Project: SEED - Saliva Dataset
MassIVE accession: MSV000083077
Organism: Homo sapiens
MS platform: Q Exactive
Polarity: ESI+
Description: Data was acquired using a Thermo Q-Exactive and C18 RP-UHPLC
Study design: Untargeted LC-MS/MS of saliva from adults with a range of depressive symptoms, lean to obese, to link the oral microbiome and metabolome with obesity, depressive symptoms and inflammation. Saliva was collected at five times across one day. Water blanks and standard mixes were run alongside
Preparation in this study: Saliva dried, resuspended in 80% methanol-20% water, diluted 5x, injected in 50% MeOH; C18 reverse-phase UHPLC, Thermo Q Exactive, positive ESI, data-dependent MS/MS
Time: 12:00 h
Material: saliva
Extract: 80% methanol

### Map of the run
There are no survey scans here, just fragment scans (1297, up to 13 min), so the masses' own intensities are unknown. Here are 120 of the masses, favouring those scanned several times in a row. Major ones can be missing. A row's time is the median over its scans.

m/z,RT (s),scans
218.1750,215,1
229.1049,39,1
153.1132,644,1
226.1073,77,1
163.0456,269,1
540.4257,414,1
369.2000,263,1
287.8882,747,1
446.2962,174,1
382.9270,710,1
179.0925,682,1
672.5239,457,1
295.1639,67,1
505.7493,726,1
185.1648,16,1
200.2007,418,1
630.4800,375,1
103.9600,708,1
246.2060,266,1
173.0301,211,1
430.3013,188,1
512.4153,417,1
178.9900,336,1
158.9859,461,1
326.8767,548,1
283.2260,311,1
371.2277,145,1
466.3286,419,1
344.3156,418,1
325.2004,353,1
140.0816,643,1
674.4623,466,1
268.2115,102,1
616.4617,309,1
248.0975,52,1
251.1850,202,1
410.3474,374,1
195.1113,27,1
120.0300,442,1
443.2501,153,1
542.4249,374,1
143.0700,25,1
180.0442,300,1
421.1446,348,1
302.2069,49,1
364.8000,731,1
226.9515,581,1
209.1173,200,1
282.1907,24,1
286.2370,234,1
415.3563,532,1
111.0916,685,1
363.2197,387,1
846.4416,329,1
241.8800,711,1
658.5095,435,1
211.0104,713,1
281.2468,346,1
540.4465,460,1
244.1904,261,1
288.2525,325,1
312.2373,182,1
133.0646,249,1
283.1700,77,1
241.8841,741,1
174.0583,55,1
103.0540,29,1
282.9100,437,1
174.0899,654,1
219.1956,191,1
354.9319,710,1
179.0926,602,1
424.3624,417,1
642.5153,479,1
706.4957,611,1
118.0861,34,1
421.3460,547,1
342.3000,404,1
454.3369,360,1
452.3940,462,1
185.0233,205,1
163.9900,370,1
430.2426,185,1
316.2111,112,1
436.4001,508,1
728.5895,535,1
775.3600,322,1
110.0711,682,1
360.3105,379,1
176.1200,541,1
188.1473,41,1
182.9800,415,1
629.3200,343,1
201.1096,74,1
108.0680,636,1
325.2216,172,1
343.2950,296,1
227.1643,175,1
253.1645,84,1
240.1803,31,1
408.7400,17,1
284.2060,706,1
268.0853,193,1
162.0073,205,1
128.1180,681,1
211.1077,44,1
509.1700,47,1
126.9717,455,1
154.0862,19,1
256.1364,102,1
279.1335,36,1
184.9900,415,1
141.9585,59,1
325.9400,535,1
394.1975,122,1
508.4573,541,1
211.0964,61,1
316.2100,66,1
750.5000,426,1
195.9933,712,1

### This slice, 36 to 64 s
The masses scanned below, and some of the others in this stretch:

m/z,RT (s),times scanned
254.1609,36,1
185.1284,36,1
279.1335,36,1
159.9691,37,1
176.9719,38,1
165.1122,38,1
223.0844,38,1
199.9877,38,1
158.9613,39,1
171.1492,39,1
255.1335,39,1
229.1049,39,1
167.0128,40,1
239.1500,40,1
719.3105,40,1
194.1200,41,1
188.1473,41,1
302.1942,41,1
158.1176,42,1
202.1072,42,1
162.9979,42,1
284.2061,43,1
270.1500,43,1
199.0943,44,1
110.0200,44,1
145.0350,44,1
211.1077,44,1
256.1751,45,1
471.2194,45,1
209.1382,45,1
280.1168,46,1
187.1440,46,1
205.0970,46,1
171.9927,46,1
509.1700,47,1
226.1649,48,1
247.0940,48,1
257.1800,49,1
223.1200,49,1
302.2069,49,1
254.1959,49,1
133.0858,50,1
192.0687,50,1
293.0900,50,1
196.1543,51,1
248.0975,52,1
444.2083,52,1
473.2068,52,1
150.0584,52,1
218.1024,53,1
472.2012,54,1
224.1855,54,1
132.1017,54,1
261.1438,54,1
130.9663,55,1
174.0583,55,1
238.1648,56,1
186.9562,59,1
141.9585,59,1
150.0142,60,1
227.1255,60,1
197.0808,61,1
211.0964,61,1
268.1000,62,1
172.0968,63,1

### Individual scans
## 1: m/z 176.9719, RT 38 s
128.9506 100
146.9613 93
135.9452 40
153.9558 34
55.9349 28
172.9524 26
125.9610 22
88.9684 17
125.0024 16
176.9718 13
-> Reads as inorganic or metal-containing ion.

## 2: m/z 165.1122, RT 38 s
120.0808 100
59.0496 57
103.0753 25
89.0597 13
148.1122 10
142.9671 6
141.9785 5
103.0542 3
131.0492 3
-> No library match. No confident formula. Fragments with one fitting formula: 120.0808 C8H10N+, 103.0753 C5H11O2+, 89.0597 C4H9O2+, 59.0496 C3H7O+. Commonly read as 120.0808 (phenylalanine immonium), though other structures fit.

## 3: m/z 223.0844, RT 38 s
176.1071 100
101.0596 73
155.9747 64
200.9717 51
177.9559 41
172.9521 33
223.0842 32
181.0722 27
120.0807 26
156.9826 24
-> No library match. No confident formula. Fragments with one fitting formula: 120.0807 C8H10N+, 101.0596 C5H9O2+. Commonly read as 120.0807 (phenylalanine immonium), though other structures fit.

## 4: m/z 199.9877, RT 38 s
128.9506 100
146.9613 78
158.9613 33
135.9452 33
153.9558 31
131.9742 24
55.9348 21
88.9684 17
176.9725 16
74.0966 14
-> Reads as inorganic or metal-containing ion.

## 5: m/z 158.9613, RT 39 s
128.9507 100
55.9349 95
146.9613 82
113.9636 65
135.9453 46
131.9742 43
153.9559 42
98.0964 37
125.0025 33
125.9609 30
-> Reads as salt cluster ion.

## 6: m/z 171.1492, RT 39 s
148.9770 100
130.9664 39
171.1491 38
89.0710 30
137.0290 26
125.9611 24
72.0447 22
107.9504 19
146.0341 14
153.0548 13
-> Tentative composition C9H19N2O+. Much of the strong signal is not assigned to this ion.

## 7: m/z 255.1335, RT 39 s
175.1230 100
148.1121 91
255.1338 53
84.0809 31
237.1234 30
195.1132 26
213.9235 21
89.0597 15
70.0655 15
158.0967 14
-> [M+H]+ of C12H18N2O4; best candidate, uncertain: pyrraline, NC(CCCCn1c(C=O)ccc1CO)C(=O)O. Likely class: Carboxylic acids and derivatives.
Structure candidates for C12H18N2O4 [M+H]+, most likely first: pyrraline, NC(CCCCn1c(C=O)ccc1CO)C(=O)O, p=0.67; NC(CCCCc1cc(CO)[nH]c1C=O)C(=O)O, p=0.04; something else, p=0.29
Fragment ions: 70.0655 = C4H8N+ loss of C8H11NO4; 84.0809 = C5H10N+ loss of C7H9NO4; 89.0597 = C4H9O2+ loss of C8H10N2O2; 148.1121 = C10H14N+ loss of C2H5NO4; 158.0967 = C11H12N+; 175.1230 = C11H15N2+ loss of CH4O4; 195.1132 = C10H15N2O2+ loss of C2H4O2; 237.1234 = C12H17N2O3+ loss of H2O; 255.1338 = C12H19N2O4+ precursor

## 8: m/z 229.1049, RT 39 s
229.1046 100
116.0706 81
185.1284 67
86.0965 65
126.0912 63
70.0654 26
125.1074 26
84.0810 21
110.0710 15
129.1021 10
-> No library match. No confident formula. Fragments with one fitting formula: 126.0912 C7H12NO+, 125.1074 C7H13N2+, 110.0710 C5H8N3+, 86.0965 C5H12N+, 84.0810 C5H10N+, 70.0654 C4H8N+. Commonly read as 110.0710 (histidine immonium), 86.0965 (leucine or isoleucine immonium), 84.0810 (lysine or pipecolate immonium), though other structures fit.

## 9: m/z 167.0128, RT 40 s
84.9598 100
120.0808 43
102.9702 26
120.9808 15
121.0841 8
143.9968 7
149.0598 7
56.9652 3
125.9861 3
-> Reads as calcium adduct ion (CaC5H7N2O2+).

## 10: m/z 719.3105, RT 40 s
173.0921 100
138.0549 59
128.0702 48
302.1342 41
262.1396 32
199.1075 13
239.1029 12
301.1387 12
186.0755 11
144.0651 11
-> Ion C29H47N6O15+, likely [M+H]+ of C29H46N6O15; structure open. Likely class: Carboxylic acids and derivatives.
Structure candidates, most likely first: CC(=O)NC1C(O)OC(CO)C(O)C1OC(C)C(=O)NC(C)C(=O)NC(CCC(=O)NC(CCCC(N)C(=O)O)C(=O)NC(C)C(=O)O)C(=O)O as [M+H-H2O]+, p=0.06; CC(=O)NC1C2OCC(O2)C(O)C1OC(C)C(=O)NC(C)C(=O)NC(CCC(=O)NC(CCCC(N)C(=O)O)C(=O)NC(C)C(=O)O)C(=O)O as [M+H]+ (in silico), p=0.06; CC(=O)NC1C2OCC(O2)C(O)C1OC(C)C(=O)NC(C)C(=O)NC(CCC(=O)O)C(=O)NC(CCCC(N)C(=O)O)C(=O)NC(C)C(=O)O as [M+H]+, p=0.03; something else, p=0.85
Fragment ions: 128.0702 = C6H10NO2+; 138.0549 = C7H8NO2+; 144.0651 = C6H10NO3+; 173.0921 = C7H13N2O3+; 186.0755 = C8H12NO4+; 199.1075 = C9H15N2O3+; 262.1396 = C10H20N3O5+; 301.1387 = C13H21N2O6+; 302.1342 = C12H20N3O6+

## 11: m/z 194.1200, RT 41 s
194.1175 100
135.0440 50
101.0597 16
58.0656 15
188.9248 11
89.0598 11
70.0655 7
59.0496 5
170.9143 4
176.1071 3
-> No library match. No confident formula. Fragments with one fitting formula: 89.0598 C4H9O2+, 59.0496 C3H7O+, 58.0656 C3H8N+. Commonly read as 89.0598 (polyethylene glycol unit), though other structures fit.

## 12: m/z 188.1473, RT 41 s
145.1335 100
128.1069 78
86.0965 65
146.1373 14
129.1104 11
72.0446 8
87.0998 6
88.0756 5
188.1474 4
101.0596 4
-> [M+H]+ of C9H18N2O2: N-(5-acetamidopentyl)acetamide, CC(=O)NCCCCCNC(C)=O. Likely class: Carboxylic acids and derivatives. The selected precursor is its M+1 isotope peak.

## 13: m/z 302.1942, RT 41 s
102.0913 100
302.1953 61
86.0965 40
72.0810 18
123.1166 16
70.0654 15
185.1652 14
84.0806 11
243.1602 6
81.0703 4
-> Tentative composition C15H28NO5+.
Structure candidates for C15H27NO5 [M+H]+, most likely first: CC1(C)CC(OC(=O)CCC(=O)O)CC(C)(C)N1CCO, p=0.18; CCON1C(C)(C)CC(OC(=O)CCC(=O)O)CC1(C)C, p=0.05; something else, p=0.77
Fragment ions: 70.0654 = C4H8N+; 72.0810 = C4H10N+; 81.0703 = C6H9+; 84.0806 = C5H10N+; 86.0965 = C5H12N+; 102.0913 = C5H12NO+; 123.1166 = C9H15+ loss of C6H13NO5; 302.1953 = C15H28NO5+ precursor

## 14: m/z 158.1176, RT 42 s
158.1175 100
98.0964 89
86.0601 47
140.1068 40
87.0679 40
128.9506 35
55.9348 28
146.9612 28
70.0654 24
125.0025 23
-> Ion C8H16NO2+, likely [M+H]+ of C8H15NO2; structure open.
Fragment ions: 70.0654 = C4H8N+ loss of C4H8O2; 86.0601 = C4H8NO+ loss of C4H8O; 98.0964 = C6H12N+ loss of C2H4O2; 140.1068 = C8H14NO+ loss of H2O; 158.1175 = C8H16NO2+ precursor

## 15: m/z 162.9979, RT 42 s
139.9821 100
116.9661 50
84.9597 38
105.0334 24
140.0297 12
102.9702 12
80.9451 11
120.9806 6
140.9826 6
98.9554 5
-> Reads as inorganic or metal-containing ion. This scan alone may not settle the call.

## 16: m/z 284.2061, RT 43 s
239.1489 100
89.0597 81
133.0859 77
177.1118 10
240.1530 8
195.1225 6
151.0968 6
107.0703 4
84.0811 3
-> [M+NH4]+ of C12H26O6; best candidate, uncertain: 3,6,9,12,15-Pentaoxaheptadecan-1-ol, CCOCCOCCOCCOCCOCCO. Likely class: Organooxygen compounds.
Structure candidates for C12H26O6 [M+NH4]+, most likely first: 3,6,9,12,15-Pentaoxaheptadecan-1-ol, CCOCCOCCOCCOCCOCCO, p=0.55; something else, p=0.45
Fragment ions: 89.0597 = C4H9O2+; 133.0859 = C6H13O3+; 151.0968 = C6H15O4+ loss of C6H15NO2; 195.1225 = C8H19O5+ loss of C4H11NO; 239.1489 = C10H23O6+ loss of C2H7N

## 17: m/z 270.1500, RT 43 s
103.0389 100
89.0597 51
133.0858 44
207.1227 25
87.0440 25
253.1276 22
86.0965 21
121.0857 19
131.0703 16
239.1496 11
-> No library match. No confident formula. Fragments with one fitting formula: 133.0858 C6H13O3+, 89.0597 C4H9O2+, 87.0440 C4H7O2+, 86.0965 C5H12N+. Commonly read as 133.0858 (polyethylene glycol unit), 89.0597 (polyethylene glycol unit), 86.0965 (leucine or isoleucine immonium), though other structures fit.

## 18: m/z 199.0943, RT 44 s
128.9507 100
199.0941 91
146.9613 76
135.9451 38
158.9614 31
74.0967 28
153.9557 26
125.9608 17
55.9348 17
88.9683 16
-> Tentative composition C8H16NaO4+. This ion alone may not settle the call. Much of the strong signal is not assigned to this ion.

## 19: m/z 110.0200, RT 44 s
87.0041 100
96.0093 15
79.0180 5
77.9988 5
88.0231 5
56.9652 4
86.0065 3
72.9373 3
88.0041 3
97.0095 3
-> Reads as inorganic or metal-containing ion.

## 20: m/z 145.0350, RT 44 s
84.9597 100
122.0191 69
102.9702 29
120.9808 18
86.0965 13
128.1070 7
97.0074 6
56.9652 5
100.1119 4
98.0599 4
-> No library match. No confident formula.

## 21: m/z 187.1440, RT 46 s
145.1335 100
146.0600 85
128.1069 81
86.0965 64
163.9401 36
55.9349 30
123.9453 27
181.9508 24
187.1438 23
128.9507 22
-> Ion C9H19N2O2+, likely [M+H]+ of C9H18N2O2; structure open. Much of the strong signal is not assigned to this ion.

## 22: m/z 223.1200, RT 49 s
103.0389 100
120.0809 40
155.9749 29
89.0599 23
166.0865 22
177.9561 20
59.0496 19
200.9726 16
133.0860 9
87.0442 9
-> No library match. No confident formula. Fragments with one fitting formula: 120.0809 C8H10N+, 89.0599 C4H9O2+, 87.0442 C4H7O2+, 59.0496 C3H7O+. Commonly read as 120.0809 (phenylalanine immonium), 89.0599 (polyethylene glycol unit), though other structures fit.

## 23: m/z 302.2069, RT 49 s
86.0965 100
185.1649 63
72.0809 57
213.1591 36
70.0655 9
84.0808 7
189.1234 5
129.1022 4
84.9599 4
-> Tentatively Ile-Val-Ala, CCC(C)C(N)C(=O)NC(C(=O)NC(C)C(=O)O)C(C)C or a related isomer (C14H27N3O4, [M+H]+). Likely class: Polypeptides.
Structure candidates for C14H27N3O4 [M+H]+, most likely first: Ile-Val-Ala, CCC(C)C(N)C(=O)NC(C(=O)NC(C)C(=O)O)C(C)C, p=0.24; Val-Ile-Ala, CCC(C)C(NC(=O)C(N)C(C)C)C(=O)NC(C)C(=O)O, p=0.04; Leu-Val-Ala, CC(C)CC(N)C(=O)NC(C(=O)NC(C)C(=O)O)C(C)C, p=0.03; something else, p=0.69
Fragment ions: 70.0655 = C4H8N+; 72.0809 = C4H10N+; 84.0808 = C5H10N+; 86.0965 = C5H12N+; 129.1022 = C6H13N2O+ loss of C8H15NO3; 185.1649 = C10H21N2O+ loss of C4H7NO3; 189.1234 = C8H17N2O3+ loss of C6H11NO; 213.1591 = C11H21N2O2+ loss of C3H7NO2

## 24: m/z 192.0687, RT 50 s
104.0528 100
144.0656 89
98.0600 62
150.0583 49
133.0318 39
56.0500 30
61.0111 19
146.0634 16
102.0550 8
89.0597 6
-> Neutral formula C7H13NO3S ([M+H]+); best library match N-acetyl-dl-methionine, SMILES CSCCC(NC(C)=O)C(=O)O. Could also be CCCC(=O)NC(CS)C(=O)O. Belongs to Organic acids and derivatives / Carboxylic acids and derivatives.
Fragment ions: 56.0500 = C3H6N+ loss of C4H8O3S; 61.0111 = C2H5S+ loss of C5H9NO3; 98.0600 = C5H8NO+ loss of C2H6O2S; 102.0550 = C4H8NO2+ loss of C3H6OS; 104.0528 = C4H10NS+ loss of C3H4O3; 133.0318 = C5H9O2S+ loss of C2H5NO; 144.0656 = C6H10NO3+ loss of CH4S; 146.0634 = C6H12NOS+ loss of CH2O2; 150.0583 = C5H12NO2S+ loss of C2H2O

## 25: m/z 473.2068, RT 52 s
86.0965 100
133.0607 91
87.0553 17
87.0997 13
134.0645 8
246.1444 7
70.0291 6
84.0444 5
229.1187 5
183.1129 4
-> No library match. No confident formula. Fragments with one fitting formula: 87.0553 C3H7N2O+, 86.0965 C5H12N+, 70.0291 C3H4NO+. Commonly read as 86.0965 (leucine or isoleucine immonium), though other structures fit.

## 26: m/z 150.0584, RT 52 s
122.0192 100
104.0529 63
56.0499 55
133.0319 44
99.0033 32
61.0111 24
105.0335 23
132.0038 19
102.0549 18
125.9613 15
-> Composition C5H12NO2S+; not identified further. Likely class: Carboxylic acids and derivatives. Possibly formed in the source.
Fragment ions: 56.0499 = C3H6N+ loss of C2H6O2S; 61.0111 = C2H5S+ loss of C3H7NO2; 102.0549 = C4H8NO2+ loss of CH4S; 104.0529 = C4H10NS+ loss of CH2O2; 133.0319 = C5H9O2S+ loss of NH3

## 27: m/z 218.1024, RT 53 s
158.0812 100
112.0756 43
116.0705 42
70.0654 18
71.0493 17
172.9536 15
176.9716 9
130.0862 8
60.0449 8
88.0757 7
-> Ion C9H16NO5+, likely [M+H]+ of C9H15NO5; structure open.
Structure candidates for C9H15NO5 [M+H]+, most likely first: 2-acetamido-5-acetyloxypentanoic acid, CC(=O)NC(CCCOC(C)=O)C(=O)O, p=0.27; something else, p=0.73
Fragment ions: 60.0449 = C2H6NO+ loss of C7H10O4; 70.0654 = C4H8N+ loss of C5H8O5; 71.0493 = C4H7O+ loss of C5H9NO4; 88.0757 = C4H10NO+ loss of C5H6O4; 112.0756 = C6H10NO+ loss of C3H6O4; 116.0705 = C5H10NO2+ loss of C4H6O3; 130.0862 = C6H12NO2+ loss of C3H4O3; 158.0812 = C7H12NO3+ loss of C2H4O2

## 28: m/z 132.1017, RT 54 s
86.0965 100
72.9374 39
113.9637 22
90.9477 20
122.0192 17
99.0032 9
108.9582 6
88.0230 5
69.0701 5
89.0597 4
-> Ion C6H14NO2+, likely [M+H]+ of C6H13NO2; structure open. Likely class: Carboxylic acids and derivatives.
Structure candidates for C6H13NO2 [M+H]+, most likely first: Leucine, CC(C)CC(N)C(=O)O, p=0.14; Isoleucine, CCC(C)C(N)C(=O)O, p=0.12; Norleucine, CCCCC(N)C(=O)O, p=0.05; something else, p=0.69
Fragment ions: 69.0701 = C5H9+ loss of CH5NO2; 86.0965 = C5H12N+ loss of CH2O2; 89.0597 = C4H9O2+ loss of C2H5N

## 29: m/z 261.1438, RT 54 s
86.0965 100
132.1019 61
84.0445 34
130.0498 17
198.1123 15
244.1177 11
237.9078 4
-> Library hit: gamma-Glutamylleucine; C11H20N2O5; [M+H]+; CC(C)CC(N=C(O)CCC(N)C(=O)O)C(=O)O. No standard was run, so an isomer is possible. Class: Organic acids and derivatives > Carboxylic acids and derivatives.
Fragment ions: 84.0445 = C4H6NO+ loss of C7H15NO4; 86.0965 = C5H12N+ loss of C6H9NO5; 130.0498 = C5H8NO3+ loss of C6H13NO2; 132.1019 = C6H14NO2+ loss of C5H7NO3; 198.1123 = C10H16NO3+ loss of CH5NO2; 244.1177 = C11H18NO5+ loss of NH3

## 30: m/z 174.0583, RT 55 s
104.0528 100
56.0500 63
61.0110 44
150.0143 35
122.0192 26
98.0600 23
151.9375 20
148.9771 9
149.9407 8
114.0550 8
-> Tentatively N-acetyl-dl-methionine, CSCCC(NC(C)=O)C(=O)O or a related isomer (C7H13NO3S, [M+H-H2O]+).
Structure candidates for C7H13NO3S [M+H-H2O]+, most likely first: N-acetyl-dl-methionine, CSCCC(NC(C)=O)C(=O)O, p=0.45; something else, p=0.55
Fragment ions: 56.0500 = C3H6N+ loss of C4H6O2S; 61.0110 = C2H5S+ loss of C5H7NO2; 98.0600 = C5H8NO+ loss of C2H4OS; 104.0528 = C4H10NS+ loss of C3H2O2; 114.0550 = C5H8NO2+ loss of C2H4S; 122.0192 = C7H6S+•

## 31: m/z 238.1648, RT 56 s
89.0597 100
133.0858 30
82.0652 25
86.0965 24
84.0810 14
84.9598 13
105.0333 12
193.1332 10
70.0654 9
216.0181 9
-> Composition C10H24NO5+; not identified further.
Structure candidates, most likely first: 15-Crown-5, C1COCCOCCOCCOCCO1 as [M+NH4]+, p=0.22; 2-[2-[2-[2-(2-aminoethoxy)ethoxy]ethoxy]ethoxy]ethanol, NCCOCCOCCOCCOCCO as [M+H]+, p=0.04; something else, p=0.74
Fragment ions: 70.0654 = C4H8N+; 82.0652 = C5H8N+; 84.0810 = C5H10N+; 86.0965 = C5H12N+ loss of C5H12O5; 89.0597 = C4H9O2+ loss of C6H15NO3; 105.0333 = C7H5O+; 133.0858 = C6H13O3+ loss of C4H11NO2

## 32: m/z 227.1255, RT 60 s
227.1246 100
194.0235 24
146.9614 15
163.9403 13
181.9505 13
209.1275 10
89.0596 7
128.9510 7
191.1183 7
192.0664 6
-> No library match. No confident formula. Fragments with one fitting formula: 89.0596 C4H9O2+. Commonly read as 89.0596 (polyethylene glycol unit), though other structures fit.

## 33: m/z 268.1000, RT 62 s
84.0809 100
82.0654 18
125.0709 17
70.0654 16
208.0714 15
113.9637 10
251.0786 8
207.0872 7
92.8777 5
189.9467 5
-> Tentative composition C13H18NO3S+.
Fragment ions: 70.0654 = C4H8N+ loss of C9H10O3S; 82.0654 = C5H8N+ loss of C8H10O3S; 84.0809 = C5H10N+ loss of C8H8O3S; 113.9637 = C3NO2S+ loss of C10H18O

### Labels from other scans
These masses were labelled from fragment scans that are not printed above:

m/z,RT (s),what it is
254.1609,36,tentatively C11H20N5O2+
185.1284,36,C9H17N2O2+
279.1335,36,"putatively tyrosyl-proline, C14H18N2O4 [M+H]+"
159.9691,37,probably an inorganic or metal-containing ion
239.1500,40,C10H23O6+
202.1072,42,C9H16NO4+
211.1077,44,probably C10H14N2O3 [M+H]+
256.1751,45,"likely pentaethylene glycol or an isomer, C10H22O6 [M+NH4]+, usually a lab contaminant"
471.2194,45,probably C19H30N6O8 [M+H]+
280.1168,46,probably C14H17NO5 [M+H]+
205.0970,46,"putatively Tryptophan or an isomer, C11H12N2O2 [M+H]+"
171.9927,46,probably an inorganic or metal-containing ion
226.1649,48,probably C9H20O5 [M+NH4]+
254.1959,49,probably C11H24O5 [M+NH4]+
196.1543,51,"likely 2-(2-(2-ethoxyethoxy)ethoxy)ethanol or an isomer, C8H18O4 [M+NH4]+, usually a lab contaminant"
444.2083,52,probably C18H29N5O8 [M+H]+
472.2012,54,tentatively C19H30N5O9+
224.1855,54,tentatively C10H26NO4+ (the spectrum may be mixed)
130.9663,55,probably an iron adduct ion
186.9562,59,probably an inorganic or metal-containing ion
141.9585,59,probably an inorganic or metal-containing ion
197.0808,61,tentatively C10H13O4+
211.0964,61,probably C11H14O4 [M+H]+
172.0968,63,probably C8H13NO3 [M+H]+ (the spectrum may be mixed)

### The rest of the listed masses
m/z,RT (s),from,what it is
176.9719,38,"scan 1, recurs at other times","probably an inorganic or metal-containing ion (perhaps background, or a peak's tail)"
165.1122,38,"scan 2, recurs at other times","unknown (perhaps background, or a peak's tail)"
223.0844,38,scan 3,unknown
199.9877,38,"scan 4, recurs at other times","probably an inorganic or metal-containing ion (perhaps background, or a peak's tail)"
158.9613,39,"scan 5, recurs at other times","probably a salt cluster ion (perhaps background, or a peak's tail)"
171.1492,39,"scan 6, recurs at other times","tentatively C9H19N2O+ (the spectrum may be mixed) (perhaps background, or a peak's tail)"
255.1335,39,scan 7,"tentatively pyrraline, C12H18N2O4 [M+H]+"
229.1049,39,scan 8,unknown
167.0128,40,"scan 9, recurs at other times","probably a calcium adduct ion (perhaps background, or a peak's tail)"
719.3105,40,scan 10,probably C29H46N6O15 [M+H]+
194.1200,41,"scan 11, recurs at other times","unknown (perhaps background, or a peak's tail)"
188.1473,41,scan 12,perhaps an isotope peak of C9H19N2O2+
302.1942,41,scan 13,tentatively C15H28NO5+
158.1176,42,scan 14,probably C8H15NO2 [M+H]+
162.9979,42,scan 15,probably an inorganic or metal-containing ion
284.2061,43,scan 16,"tentatively 3,6,9,12,15-Pentaoxaheptadecan-1-ol, C12H26O6 [M+NH4]+, usually a lab contaminant"
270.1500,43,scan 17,unknown
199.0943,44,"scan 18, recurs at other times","tentatively C8H16NaO4+ (the spectrum may be mixed) (perhaps background, or a peak's tail)"
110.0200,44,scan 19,probably an inorganic or metal-containing ion
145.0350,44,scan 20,unknown
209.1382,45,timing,probably [M+H]+ of the molecule that gives 226.1649 (C9H20O5)
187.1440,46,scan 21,probably C9H18N2O2 [M+H]+ (the spectrum may be mixed)
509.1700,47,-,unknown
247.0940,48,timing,probably [M+K]+ of the molecule that gives 226.1649 (C9H20O5)
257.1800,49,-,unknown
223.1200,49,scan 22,unknown
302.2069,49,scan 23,"tentatively Ile-Val-Ala or an isomer, C14H27N3O4 [M+H]+"
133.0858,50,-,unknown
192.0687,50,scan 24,"putatively N-acetyl-dl-methionine or an isomer, C7H13NO3S [M+H]+"
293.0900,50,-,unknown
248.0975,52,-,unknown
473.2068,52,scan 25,unknown
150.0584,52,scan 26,C5H12NO2S+
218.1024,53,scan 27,probably C9H15NO5 [M+H]+
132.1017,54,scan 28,probably C6H13NO2 [M+H]+
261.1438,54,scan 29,"putatively gamma-Glutamylleucine or an isomer, C11H20N2O5 [M+H]+"
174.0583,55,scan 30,"tentatively N-acetyl-dl-methionine or an isomer, C7H13NO3S [M+H-H2O]+"
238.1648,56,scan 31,C10H24NO5+
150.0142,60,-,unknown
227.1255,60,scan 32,unknown
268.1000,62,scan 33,tentatively C13H18NO3S+

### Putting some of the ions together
- At 48 s, 3 masses probably come from one molecule, C9H20O5: 226.1649 [M+NH4]+, 209.1382 [M+H]+ and 247.0940 [M+K]+.